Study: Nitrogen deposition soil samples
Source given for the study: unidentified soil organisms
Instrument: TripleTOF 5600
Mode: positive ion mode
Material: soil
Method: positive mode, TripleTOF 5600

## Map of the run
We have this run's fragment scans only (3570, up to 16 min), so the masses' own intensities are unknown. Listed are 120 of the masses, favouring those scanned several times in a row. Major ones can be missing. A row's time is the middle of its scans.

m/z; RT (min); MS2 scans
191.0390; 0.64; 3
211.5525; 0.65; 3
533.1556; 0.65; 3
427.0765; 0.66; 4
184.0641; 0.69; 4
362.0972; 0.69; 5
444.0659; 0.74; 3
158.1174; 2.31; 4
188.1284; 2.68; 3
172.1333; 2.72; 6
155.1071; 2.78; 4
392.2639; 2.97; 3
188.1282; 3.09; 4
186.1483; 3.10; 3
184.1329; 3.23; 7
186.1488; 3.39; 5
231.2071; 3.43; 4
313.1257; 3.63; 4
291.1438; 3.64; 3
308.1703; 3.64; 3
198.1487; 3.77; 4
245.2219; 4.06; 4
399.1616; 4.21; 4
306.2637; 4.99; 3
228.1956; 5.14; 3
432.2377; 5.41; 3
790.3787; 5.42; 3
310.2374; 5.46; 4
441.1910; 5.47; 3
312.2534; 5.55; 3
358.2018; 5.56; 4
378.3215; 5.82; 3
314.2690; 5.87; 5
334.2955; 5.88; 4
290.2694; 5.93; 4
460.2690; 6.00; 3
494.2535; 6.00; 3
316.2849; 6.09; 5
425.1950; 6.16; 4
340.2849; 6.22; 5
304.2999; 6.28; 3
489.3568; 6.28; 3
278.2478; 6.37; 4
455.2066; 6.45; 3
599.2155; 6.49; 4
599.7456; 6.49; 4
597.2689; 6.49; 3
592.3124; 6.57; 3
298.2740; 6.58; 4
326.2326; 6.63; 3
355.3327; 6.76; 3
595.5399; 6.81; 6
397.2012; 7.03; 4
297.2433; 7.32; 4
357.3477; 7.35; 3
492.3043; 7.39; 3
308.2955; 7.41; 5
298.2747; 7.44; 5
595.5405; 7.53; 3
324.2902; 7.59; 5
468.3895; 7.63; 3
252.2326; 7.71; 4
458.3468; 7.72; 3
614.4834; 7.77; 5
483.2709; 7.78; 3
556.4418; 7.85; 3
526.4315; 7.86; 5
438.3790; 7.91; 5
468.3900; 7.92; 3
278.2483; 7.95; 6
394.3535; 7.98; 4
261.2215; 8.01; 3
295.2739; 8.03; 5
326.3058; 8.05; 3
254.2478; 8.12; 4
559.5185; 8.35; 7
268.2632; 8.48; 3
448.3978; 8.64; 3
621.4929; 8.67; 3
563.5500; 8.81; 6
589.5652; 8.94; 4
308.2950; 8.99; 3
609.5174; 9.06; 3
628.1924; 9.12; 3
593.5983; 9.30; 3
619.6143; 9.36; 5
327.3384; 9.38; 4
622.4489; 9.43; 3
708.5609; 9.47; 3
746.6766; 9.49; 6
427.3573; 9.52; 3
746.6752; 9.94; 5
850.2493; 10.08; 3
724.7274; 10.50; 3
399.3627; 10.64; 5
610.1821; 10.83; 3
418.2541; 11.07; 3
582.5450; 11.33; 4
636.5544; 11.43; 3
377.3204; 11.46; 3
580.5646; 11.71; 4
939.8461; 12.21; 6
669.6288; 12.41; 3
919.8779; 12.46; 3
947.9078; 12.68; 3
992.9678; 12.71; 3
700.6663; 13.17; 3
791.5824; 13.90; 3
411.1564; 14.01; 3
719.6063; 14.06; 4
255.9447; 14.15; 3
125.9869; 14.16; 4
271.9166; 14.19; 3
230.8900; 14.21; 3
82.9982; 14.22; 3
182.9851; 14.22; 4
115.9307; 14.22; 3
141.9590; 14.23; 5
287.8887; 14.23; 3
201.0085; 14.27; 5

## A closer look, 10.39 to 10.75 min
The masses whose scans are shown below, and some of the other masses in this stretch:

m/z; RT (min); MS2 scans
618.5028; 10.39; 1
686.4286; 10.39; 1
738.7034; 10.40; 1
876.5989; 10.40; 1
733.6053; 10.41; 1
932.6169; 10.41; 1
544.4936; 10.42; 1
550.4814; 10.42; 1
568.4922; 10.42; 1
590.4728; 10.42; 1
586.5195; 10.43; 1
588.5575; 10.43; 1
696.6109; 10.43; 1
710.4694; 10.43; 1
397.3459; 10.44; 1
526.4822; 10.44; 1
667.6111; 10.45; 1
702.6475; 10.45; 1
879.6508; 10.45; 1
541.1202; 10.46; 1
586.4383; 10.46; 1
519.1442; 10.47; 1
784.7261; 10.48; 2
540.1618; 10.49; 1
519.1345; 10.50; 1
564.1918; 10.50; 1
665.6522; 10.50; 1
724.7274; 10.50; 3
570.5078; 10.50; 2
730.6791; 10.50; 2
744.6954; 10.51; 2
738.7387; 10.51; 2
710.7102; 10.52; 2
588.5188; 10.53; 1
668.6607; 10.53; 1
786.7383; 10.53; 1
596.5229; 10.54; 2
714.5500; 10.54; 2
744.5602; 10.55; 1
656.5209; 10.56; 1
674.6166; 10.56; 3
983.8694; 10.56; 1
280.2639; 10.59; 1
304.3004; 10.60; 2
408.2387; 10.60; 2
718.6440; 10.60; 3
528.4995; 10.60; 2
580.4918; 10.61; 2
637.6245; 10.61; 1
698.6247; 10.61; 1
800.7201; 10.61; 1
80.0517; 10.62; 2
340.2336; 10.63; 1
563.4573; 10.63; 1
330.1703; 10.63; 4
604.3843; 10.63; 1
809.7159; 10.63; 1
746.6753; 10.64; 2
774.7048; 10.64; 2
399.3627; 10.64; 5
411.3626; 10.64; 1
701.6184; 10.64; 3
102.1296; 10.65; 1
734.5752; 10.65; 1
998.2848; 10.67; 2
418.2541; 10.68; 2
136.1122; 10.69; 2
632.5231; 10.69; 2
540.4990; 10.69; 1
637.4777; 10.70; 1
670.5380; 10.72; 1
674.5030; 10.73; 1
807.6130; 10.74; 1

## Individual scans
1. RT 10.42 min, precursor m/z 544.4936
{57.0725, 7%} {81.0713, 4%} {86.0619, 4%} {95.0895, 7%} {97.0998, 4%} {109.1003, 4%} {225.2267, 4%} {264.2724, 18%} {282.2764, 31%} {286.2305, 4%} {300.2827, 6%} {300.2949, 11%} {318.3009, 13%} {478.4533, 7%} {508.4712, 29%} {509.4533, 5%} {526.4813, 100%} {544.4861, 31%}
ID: Tentatively the lipid Cer 32:0;O4 (C32H65NO5, [M+H]+).
Assigned peaks:
m/z 81.0713 C6H9+
m/z 97.0998 C7H13+
m/z 318.3009 C18H40NO3+
m/z 508.4712 C32H62NO3+
m/z 509.4533 C32H61O4+
m/z 526.4813 C32H64NO4+

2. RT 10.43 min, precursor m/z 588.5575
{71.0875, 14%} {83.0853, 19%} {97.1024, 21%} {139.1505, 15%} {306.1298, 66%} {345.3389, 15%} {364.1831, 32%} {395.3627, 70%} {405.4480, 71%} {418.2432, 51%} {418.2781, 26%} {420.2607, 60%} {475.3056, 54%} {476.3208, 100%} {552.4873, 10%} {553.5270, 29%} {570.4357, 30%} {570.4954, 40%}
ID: Small ions: 97.1024 C7H13+, 83.0853 C6H11+.

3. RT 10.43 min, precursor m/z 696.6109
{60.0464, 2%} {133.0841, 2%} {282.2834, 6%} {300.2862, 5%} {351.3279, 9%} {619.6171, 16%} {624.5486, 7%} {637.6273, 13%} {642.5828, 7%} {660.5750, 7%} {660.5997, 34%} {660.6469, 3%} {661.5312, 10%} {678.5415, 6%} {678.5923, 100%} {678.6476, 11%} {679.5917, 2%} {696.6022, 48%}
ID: Best ion formula, uncertain: C42H82NO6+. This scan alone may not settle the call.

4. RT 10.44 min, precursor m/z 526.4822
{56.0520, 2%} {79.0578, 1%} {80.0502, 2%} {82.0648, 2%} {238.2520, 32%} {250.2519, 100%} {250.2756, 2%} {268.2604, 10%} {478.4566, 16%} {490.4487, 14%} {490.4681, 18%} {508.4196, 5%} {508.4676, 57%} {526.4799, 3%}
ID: Appears at about the same time as scan 1, and the two masses fit one molecule, C32H65NO5, as [M+H]+ there and [M+H-H2O]+ here. That would make the ion C32H64NO4+.
Assigned peaks:
m/z 238.2520 C16H32N+
m/z 250.2519 C17H32N+
m/z 526.4799 C32H64NO4+ precursor

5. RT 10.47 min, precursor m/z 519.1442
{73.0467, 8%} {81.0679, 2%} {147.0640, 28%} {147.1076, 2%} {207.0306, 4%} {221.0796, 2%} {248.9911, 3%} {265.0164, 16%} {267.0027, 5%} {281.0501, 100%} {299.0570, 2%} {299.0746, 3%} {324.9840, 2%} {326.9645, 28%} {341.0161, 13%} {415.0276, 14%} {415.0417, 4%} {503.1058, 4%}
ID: Reads as siloxane background ion.

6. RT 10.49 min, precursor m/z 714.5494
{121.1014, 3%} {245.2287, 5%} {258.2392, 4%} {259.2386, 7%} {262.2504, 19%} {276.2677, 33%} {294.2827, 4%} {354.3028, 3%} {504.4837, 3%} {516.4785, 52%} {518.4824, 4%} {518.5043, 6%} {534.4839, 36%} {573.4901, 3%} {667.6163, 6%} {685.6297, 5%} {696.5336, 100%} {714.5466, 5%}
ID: Composition C40H76NO9+; not identified further.
Assigned peaks:
m/z 245.2287 C18H29+
m/z 276.2677 C19H34N+
m/z 516.4785 C34H62NO2+
m/z 534.4839 C34H64NO3+
m/z 714.5466 C40H76NO9+ precursor

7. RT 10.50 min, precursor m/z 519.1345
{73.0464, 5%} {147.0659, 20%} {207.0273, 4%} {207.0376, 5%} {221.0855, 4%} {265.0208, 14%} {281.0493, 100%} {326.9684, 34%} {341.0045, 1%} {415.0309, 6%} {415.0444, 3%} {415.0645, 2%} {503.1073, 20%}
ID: Reads as siloxane background ion.

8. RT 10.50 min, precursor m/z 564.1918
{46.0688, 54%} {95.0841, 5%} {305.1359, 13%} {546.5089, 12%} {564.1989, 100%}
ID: Reads as siloxane background ion. This scan alone may not settle the call.

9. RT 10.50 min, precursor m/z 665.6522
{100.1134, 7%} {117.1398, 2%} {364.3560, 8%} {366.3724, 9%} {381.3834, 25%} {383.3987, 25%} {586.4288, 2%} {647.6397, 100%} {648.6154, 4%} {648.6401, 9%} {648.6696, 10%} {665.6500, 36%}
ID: Composition C42H85N2O3+; not identified further. Class: Fatty Acyls.
Assigned peaks:
m/z 100.1134 C6H14N+
m/z 364.3560 C24H46NO+
m/z 366.3724 C24H48NO+
m/z 381.3834 C24H49N2O+
m/z 383.3987 C24H51N2O+
m/z 647.6397 C42H83N2O2+
m/z 665.6500 C42H85N2O3+ precursor

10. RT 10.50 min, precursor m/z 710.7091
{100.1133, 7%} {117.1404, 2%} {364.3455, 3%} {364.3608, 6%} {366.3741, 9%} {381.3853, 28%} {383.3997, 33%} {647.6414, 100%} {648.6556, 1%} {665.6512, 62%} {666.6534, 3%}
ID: Precursor loses C2H7N to 665.6512. Small ions: 100.1133 C6H14N+.

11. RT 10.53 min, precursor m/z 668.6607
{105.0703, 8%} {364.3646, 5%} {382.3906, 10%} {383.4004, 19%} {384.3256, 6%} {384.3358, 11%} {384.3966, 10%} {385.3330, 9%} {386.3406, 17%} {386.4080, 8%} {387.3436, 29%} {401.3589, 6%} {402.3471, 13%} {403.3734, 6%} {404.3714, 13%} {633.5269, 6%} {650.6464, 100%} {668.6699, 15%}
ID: Precursor loses H2O to 650.6464. Ranked ion formulas (unconfirmed): C42H86NO4+ 0.59. The first would be C42H85NO4 as [M+H]+. If C42H86NO4+: assigned ions: 650.6464 C42H84NO3+, 404.3714 C23H50NO4+, 385.3330 C23H45O4+, 105.0703 C8H9+.

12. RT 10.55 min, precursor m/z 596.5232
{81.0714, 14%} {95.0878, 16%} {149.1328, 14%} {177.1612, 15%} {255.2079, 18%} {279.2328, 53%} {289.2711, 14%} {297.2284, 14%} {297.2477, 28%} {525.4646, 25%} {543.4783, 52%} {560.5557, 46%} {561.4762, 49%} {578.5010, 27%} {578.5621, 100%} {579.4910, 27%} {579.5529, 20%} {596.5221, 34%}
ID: Best ion formula, uncertain: C36H70NO5+.

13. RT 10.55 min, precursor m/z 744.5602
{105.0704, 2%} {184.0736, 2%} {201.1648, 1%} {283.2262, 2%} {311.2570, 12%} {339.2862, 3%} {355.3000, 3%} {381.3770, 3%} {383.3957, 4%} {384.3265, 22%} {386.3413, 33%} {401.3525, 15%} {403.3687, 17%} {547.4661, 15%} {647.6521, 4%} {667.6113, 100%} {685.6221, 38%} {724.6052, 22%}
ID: Best ion formula, uncertain: C41H78NO10+. This ion alone may not settle the call. Some main peaks are unassigned, so the spectrum may be mixed.

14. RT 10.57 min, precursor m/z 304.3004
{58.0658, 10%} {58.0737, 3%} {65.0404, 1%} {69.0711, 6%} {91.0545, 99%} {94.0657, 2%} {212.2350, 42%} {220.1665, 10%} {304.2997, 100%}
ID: Benzododecinium, CCCCCCCCCCCC[N+](C)(C)Cc1ccccc1 or a close isomer (C21H38N, [M]+).
Structure candidates for C21H38N [M]+, most likely first:
Benzododecinium, CCCCCCCCCCCC[N+](C)(C)Cc1ccccc1 (48%)
something else (52%)
Assigned peaks:
m/z 58.0658 C3H8N+
m/z 69.0711 C5H9+
m/z 91.0545 C7H7+
m/z 304.2997 C21H38N+ precursor

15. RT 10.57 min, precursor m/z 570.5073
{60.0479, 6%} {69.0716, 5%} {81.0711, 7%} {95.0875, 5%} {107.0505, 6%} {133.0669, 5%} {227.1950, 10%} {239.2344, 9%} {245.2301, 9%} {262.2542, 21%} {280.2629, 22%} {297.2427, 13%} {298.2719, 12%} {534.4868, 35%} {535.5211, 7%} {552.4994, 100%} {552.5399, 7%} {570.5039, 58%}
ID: Likely formula C34H67NO5 ([M+H]+, ion C34H68NO5+).
Assigned peaks:
m/z 81.0711 C6H9+
m/z 107.0505 C7H7O+
m/z 262.2542 C18H32N+
m/z 280.2629 C18H34NO+
m/z 297.2427 C18H33O3+
m/z 298.2719 C18H36NO2+
m/z 534.4868 C34H64NO3+
m/z 552.4994 C34H66NO4+
m/z 570.5039 C34H68NO5+ precursor

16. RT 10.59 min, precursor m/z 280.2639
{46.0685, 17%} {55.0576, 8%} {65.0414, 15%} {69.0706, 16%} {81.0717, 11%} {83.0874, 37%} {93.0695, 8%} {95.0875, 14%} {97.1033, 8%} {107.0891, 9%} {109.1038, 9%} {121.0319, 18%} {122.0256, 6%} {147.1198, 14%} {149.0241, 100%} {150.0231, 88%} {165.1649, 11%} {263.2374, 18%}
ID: Best ion formula, uncertain: C18H34NO+. Possibly formed in the source. Some main peaks are unassigned, so the spectrum may be mixed.

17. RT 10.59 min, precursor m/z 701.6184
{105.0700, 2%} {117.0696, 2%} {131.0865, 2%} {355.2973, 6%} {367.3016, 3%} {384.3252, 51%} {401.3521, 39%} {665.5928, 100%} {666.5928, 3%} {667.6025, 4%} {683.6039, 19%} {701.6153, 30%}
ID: [M+H]+ of C44H80N2O4; a weak lead is CCCCCCC(O)CCCCCCCCCCC(=O)NCc1cccc(CNC(=O)CCCCCCCCCCC(O)CCCCCC)c1 or something close to it. Class: Fatty Acyls.
Assigned peaks:
m/z 384.3252 C26H42NO+
m/z 401.3521 C26H45N2O+
m/z 665.5928 C44H77N2O2+
m/z 683.6039 C44H79N2O3+
m/z 701.6153 C44H81N2O4+ precursor

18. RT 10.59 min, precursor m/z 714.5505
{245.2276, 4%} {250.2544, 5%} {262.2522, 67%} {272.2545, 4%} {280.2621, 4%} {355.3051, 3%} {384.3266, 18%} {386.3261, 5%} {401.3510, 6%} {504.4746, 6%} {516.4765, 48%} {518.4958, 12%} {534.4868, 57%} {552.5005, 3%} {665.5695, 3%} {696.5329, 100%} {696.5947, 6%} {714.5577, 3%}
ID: Composition C40H76NO9+; not identified further. Class: Sphingolipids.
Assigned peaks:
m/z 245.2276 C18H29+
m/z 250.2544 C17H32N+
m/z 262.2522 C18H32N+
m/z 280.2621 C18H34NO+
m/z 384.3266 C26H42NO+
m/z 386.3261 C22H44NO4+
m/z 504.4746 C33H62NO2+
m/z 516.4765 C34H62NO2+
m/z 518.4958 C34H64NO2+
m/z 534.4868 C34H64NO3+
m/z 714.5577 C40H76NO9+ precursor

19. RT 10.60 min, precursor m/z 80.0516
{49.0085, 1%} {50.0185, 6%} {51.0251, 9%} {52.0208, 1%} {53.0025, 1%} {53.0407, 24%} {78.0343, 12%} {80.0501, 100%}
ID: Composition C5H6N+; not identified further.

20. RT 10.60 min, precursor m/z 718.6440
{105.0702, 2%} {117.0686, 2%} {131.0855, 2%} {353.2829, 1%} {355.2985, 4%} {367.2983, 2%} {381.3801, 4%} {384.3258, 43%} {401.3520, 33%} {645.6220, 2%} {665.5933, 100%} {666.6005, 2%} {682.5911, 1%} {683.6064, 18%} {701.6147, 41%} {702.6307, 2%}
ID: Likely formula C44H80N2O4 ([M+NH4]+, ion C44H84N3O4+).
Assigned peaks:
m/z 401.3520 C26H45N2O+
m/z 665.5933 C44H77N2O2+
m/z 683.6064 C44H79N2O3+
m/z 701.6147 C44H81N2O4+

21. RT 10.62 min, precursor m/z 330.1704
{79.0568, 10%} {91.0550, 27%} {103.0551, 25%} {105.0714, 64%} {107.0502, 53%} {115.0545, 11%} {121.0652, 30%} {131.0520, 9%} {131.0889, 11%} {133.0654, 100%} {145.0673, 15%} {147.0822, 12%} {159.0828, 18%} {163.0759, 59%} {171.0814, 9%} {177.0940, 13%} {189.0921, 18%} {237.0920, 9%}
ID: [M+NH4]+ of C19H20O4; a weak lead is c1cc(OCC2CO2)ccc1Cc1ccc(OCC2CO2)cc1 or something close to it.
Structure candidates for C19H20O4 [M+NH4]+, most likely first:
c1cc(OCC2CO2)ccc1Cc1ccc(OCC2CO2)cc1 (30%)
c1ccc(OCC2CO2)c(Cc2ccccc2OCC2CO2)c1 (12%)
c1ccc(OCC2CO2)c(Cc2ccc(OCC3CO3)cc2)c1 (7%)
something else (51%)
Assigned peaks:
m/z 91.0550 C7H7+
m/z 103.0551 C8H7+
m/z 105.0714 C8H9+
m/z 107.0502 C7H7O+
m/z 115.0545 C9H7+
m/z 121.0652 C8H9O+
m/z 133.0654 C9H9O+
m/z 163.0759 C10H11O2+
m/z 171.0814 C12H11O+
m/z 189.0921 C12H13O2+
m/z 237.0920 C16H13O2+

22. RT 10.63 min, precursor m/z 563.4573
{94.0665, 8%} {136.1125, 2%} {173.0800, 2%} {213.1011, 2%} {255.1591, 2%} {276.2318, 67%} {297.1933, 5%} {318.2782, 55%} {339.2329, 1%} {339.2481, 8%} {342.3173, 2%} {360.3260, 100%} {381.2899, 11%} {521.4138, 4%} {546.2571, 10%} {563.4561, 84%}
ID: Likely formula C37H58N2O2 ([M+H]+, ion C37H59N2O2+).
Structure candidates for C37H58N2O2 [M+H]+, most likely first:
CCCCCCCCCCCC(=O)N(C(=O)Nc1c(C(C)C)cccc1C(C)C)c1c(C(C)C)cccc1C(C)C (in silico) (15%)
something else (85%)
Assigned peaks:
m/z 94.0665 C6H8N+
m/z 276.2318 C18H30NO+
m/z 318.2782 C21H36NO+
m/z 360.3260 C24H42NO+
m/z 381.2899 C25H37N2O+
m/z 521.4138 C34H53N2O2+
m/z 563.4561 C37H59N2O2+ precursor

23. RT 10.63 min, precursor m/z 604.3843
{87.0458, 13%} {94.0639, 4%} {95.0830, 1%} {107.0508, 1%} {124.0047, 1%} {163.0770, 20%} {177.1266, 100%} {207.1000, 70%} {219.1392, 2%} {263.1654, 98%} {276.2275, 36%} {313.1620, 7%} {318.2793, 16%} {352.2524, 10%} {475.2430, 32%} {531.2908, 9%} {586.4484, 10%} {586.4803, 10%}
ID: [M+NH4]+ of C34H50O8; probably Cc1cc(CCC(=O)OCCOCCOCCOC(=O)CCc2cc(C)c(O)c(C(C)(C)C)c2)cc(C(C)(C)C)c1O or a near isomer.
Structure candidates for C34H50O8 [M+NH4]+, most likely first:
Cc1cc(CCC(=O)OCCOCCOCCOC(=O)CCc2cc(C)c(O)c(C(C)(C)C)c2)cc(C(C)(C)C)c1O (36%)
CCCCc1cc(CCC(=O)OCCOCCOCCOC(=O)CCc2cc(C)c(O)c(CCCC)c2)cc(C)c1O (5%)
CCC(C)c1cc(CCC(=O)OCCOCCOCCOC(=O)CCc2cc(C)c(O)c(C(C)CC)c2)cc(C)c1O (3%)
something else (56%)
Assigned peaks:
m/z 163.0770 C10H11O2+
m/z 177.1266 C12H17O+
m/z 207.1000 C12H15O3+
m/z 263.1654 C16H23O3+
m/z 313.1620 C16H25O6+
m/z 318.2793 C21H36NO+
m/z 531.2908 C30H43O8+

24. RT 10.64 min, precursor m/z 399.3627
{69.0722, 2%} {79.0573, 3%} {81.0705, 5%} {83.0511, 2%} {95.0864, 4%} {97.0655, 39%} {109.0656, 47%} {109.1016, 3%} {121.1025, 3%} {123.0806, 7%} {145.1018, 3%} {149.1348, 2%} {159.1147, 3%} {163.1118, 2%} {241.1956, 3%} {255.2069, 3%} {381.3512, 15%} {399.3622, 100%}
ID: Tentatively campest-4-en-3-one, CC(C)C(C)CCC(C)C1CCC2C3CCC4=CC(=O)CCC4(C)C3CCC12C (C28H46O, [M+H]+).
Structure candidates for C28H46O [M+H]+, most likely first:
campest-4-en-3-one, CC(C)C(C)CCC(C)C1CCC2C3CCC4=CC(=O)CCC4(C)C3CCC12C (69%)
CCC(C)CCCC(C)C1CCC2C3CCC4=CC(=O)CCC4(C)C3CCC12C (3%)
something else (28%)
Assigned peaks:
m/z 81.0705 C6H9+
m/z 95.0864 C7H11+
m/z 97.0655 C6H9O+
m/z 109.0656 C7H9O+
m/z 109.1016 C8H13+
m/z 121.1025 C9H13+
m/z 123.0806 C8H11O+
m/z 145.1018 C11H13+
m/z 163.1118 C11H15O+
m/z 241.1956 C18H25+
m/z 381.3512 C28H45+
m/z 399.3622 C28H47O+ precursor

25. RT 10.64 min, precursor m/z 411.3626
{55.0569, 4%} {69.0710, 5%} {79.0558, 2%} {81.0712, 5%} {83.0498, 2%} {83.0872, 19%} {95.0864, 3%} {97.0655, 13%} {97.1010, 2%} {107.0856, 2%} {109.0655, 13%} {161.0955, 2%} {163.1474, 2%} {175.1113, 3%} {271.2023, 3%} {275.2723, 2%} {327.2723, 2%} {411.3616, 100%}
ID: Composition C29H47O+; not identified further.
Assigned peaks:
m/z 69.0710 C5H9+
m/z 81.0712 C6H9+
m/z 83.0498 C5H7O+
m/z 95.0864 C7H11+
m/z 97.0655 C6H9O+
m/z 97.1010 C7H13+
m/z 107.0856 C8H11+
m/z 109.0655 C7H9O+
m/z 161.0955 C11H13O+
m/z 163.1474 C12H19+
m/z 175.1113 C12H15O+
m/z 275.2723 C20H35+
m/z 411.3616 C29H47O+ precursor

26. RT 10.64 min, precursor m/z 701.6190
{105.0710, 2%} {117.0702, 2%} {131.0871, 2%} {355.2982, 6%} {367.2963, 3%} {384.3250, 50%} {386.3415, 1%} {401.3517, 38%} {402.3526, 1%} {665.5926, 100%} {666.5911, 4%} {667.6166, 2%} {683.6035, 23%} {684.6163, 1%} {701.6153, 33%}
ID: [M+H]+ of C44H80N2O4; a weak lead is CCCCCCC(O)CCCCCCCCCCC(=O)NCc1cccc(CNC(=O)CCCCCCCCCCC(O)CCCCCC)c1 or something close to it.
Assigned peaks:
m/z 384.3250 C26H42NO+
m/z 401.3517 C26H45N2O+
m/z 665.5926 C44H77N2O2+
m/z 683.6035 C44H79N2O3+
m/z 701.6153 C44H81N2O4+ precursor

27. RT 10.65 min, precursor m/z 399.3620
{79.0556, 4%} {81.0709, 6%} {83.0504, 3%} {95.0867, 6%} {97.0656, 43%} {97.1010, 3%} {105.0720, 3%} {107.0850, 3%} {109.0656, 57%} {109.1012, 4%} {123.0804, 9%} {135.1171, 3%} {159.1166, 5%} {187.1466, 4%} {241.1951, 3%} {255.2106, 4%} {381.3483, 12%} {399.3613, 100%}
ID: Composition C28H47O+; not identified further.
Assigned peaks:
m/z 79.0556 C6H7+
m/z 81.0709 C6H9+
m/z 83.0504 C5H7O+
m/z 95.0867 C7H11+
m/z 97.0656 C6H9O+
m/z 97.1010 C7H13+
m/z 107.0850 C8H11+
m/z 109.0656 C7H9O+
m/z 109.1012 C8H13+
m/z 123.0804 C8H11O+
m/z 135.1171 C10H15+
m/z 159.1166 C12H15+
m/z 187.1466 C14H19+
m/z 241.1951 C18H25+
m/z 255.2106 C19H27+
m/z 399.3613 C28H47O+ precursor

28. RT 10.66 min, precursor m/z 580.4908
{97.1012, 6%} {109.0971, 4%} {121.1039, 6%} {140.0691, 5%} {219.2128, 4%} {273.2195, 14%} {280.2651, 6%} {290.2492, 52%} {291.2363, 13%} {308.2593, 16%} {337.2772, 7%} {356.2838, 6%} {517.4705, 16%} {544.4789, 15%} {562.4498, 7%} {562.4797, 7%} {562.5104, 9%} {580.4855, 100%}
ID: Precursor loses H2O to 562.4797. Small ions: 97.1012 C7H13+.

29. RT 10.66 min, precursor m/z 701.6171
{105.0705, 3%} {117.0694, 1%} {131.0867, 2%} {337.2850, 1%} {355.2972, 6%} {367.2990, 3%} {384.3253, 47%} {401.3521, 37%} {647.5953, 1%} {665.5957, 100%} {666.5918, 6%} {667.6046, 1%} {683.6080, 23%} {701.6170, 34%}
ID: [M+H]+ of C44H80N2O4; a weak lead is CCCCCCC(O)CCCCCCCCCCC(=O)NCc1cccc(CNC(=O)CCCCCCCCCCC(O)CCCCCC)c1 or something close to it.
Assigned peaks:
m/z 384.3253 C26H42NO+
m/z 401.3521 C26H45N2O+
m/z 665.5957 C44H77N2O2+
m/z 683.6080 C44H79N2O3+
m/z 701.6170 C44H81N2O4+ precursor

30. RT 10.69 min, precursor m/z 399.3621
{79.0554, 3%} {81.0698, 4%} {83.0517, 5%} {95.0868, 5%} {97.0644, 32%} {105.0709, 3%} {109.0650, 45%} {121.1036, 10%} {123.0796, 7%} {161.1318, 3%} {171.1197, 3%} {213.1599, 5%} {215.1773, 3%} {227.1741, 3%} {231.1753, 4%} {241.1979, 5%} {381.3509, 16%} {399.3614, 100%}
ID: Tentatively campest-4-en-3-one, CC(C)C(C)CCC(C)C1CCC2C3CCC4=CC(=O)CCC4(C)C3CCC12C (C28H46O, [M+H]+).
Structure candidates for C28H46O [M+H]+, most likely first:
campest-4-en-3-one, CC(C)C(C)CCC(C)C1CCC2C3CCC4=CC(=O)CCC4(C)C3CCC12C (67%)
CCC(C)CCCC(C)C1CCC2C3CCC4=CC(=O)CCC4(C)C3CCC12C (3%)
something else (30%)
Assigned peaks:
m/z 79.0554 C6H7+
m/z 81.0698 C6H9+
m/z 95.0868 C7H11+
m/z 97.0644 C6H9O+
m/z 105.0709 C8H9+
m/z 109.0650 C7H9O+
m/z 123.0796 C8H11O+
m/z 161.1318 C12H17+
m/z 231.1753 C16H23O+
m/z 381.3509 C28H45+
m/z 399.3614 C28H47O+ precursor

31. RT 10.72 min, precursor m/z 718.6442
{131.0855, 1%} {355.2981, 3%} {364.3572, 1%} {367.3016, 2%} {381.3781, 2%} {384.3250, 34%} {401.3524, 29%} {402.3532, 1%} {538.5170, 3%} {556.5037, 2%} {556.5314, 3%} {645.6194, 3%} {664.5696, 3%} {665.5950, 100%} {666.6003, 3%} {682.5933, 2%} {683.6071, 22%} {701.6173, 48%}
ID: Likely formula C44H80N2O4 ([M+NH4]+, ion C44H84N3O4+).
Assigned peaks:
m/z 401.3524 C26H45N2O+
m/z 665.5950 C44H77N2O2+
m/z 683.6071 C44H79N2O3+
m/z 701.6173 C44H81N2O4+

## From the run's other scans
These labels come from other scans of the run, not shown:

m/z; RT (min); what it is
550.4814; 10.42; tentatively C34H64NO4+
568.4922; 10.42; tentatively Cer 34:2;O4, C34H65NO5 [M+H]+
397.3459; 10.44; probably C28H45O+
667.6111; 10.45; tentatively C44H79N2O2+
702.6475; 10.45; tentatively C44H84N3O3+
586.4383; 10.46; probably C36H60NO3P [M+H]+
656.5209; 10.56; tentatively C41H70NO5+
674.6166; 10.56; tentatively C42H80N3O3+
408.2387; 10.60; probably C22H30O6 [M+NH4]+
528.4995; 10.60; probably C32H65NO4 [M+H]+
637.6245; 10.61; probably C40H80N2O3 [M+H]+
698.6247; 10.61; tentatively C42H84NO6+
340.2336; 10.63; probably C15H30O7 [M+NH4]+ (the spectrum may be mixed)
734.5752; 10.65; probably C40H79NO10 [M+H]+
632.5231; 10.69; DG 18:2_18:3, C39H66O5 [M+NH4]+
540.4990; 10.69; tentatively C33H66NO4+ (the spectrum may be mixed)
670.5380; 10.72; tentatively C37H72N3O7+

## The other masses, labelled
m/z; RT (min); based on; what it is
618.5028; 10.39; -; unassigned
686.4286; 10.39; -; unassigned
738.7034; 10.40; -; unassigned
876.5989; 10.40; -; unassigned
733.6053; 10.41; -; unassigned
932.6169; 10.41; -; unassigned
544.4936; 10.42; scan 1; tentatively Cer 32:0;O4, C32H65NO5 [M+H]+
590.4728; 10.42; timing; probably [M+Na]+ of the molecule that gives 568.4922 (tentatively Cer 34:2;O4)
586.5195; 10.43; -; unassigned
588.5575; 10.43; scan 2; unassigned
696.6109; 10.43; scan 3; tentatively C42H82NO6+
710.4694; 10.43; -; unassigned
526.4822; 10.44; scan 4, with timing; probably [M+H-H2O]+ of the molecule that gives 544.4936 (tentatively Cer 32:0;O4)
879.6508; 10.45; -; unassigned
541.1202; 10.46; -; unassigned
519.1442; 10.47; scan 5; probably a siloxane background ion
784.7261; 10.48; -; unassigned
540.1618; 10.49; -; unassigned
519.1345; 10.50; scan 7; probably a siloxane background ion
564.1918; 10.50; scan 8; probably a siloxane background ion
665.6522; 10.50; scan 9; C42H85N2O3+
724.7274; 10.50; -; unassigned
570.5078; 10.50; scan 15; probably C34H67NO5 [M+H]+
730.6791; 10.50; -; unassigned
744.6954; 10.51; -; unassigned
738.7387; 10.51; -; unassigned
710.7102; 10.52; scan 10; unassigned
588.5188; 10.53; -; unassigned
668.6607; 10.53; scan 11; unassigned
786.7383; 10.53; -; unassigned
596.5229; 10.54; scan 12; tentatively C36H70NO5+
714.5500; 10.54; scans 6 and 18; C40H76NO9+
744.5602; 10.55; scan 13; tentatively C41H78NO10+ (the spectrum may be mixed)
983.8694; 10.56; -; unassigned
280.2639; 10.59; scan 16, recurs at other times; tentatively C18H34NO+ (the spectrum may be mixed) (perhaps background, or a peak's tail)
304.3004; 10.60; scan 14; Benzododecinium or an isomer, C21H38N [M]+, usually a lab contaminant
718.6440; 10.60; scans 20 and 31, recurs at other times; probably C44H80N2O4 [M+NH4]+ (perhaps background, or a peak's tail)
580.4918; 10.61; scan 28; unassigned
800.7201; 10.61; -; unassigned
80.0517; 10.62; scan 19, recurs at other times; probably C5H6N+ (perhaps background, or a peak's tail)
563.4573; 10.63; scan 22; probably C37H58N2O2 [M+H]+
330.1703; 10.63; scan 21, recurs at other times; tentatively c1cc(OCC2CO2)ccc1Cc1ccc(OCC2CO2)cc1 or an isomer, C19H20O4 [M+NH4]+, usually a lab contaminant (perhaps background, or a peak's tail)
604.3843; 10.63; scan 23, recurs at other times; likely Cc1cc(CCC(=O)OCCOCCOCCOC(=O)CCc2cc(C)c(O)c(C(C)(C)C)c2)cc(C(C)(C)C)c1O or an isomer, C34H50O8 [M+NH4]+, usually a lab contaminant (perhaps background, or a peak's tail)
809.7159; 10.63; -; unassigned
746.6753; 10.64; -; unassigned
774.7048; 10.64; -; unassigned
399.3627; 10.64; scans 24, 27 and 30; tentatively campest-4-en-3-one, C28H46O [M+H]+
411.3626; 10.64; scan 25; C29H47O+
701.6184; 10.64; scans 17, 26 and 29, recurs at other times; tentatively CCCCCCC(O)CCCCCCCCCCC(=O)NCc1cccc(CNC(=O)CCCCCCCCCCC(O)CCCCCC)c1 or an isomer, C44H80N2O4 [M+H]+, usually a lab contaminant (perhaps background, or a peak's tail)
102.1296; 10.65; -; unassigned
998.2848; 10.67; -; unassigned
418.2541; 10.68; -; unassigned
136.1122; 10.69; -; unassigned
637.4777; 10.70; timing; probably [M+Na]+ of the molecule that gives 632.5231 (DG 18:2_18:3)
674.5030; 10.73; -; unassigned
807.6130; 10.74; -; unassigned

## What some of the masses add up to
- At 10.42 min, 2 masses probably come from one molecule, tentatively Cer 32:0;O4 (C32H65NO5): 544.4936 [M+H]+ and 526.4822 [M+H-H2O]+.
- At 10.42 min, 2 masses probably come from one molecule, tentatively Cer 34:2;O4 (C34H65NO5): 568.4922 [M+H]+ and 590.4728 [M+Na]+.
- At 10.69 min, 2 masses probably come from one molecule, DG 18:2_18:3 (C39H66O5): 632.5231 [M+NH4]+ and 637.4777 [M+Na]+.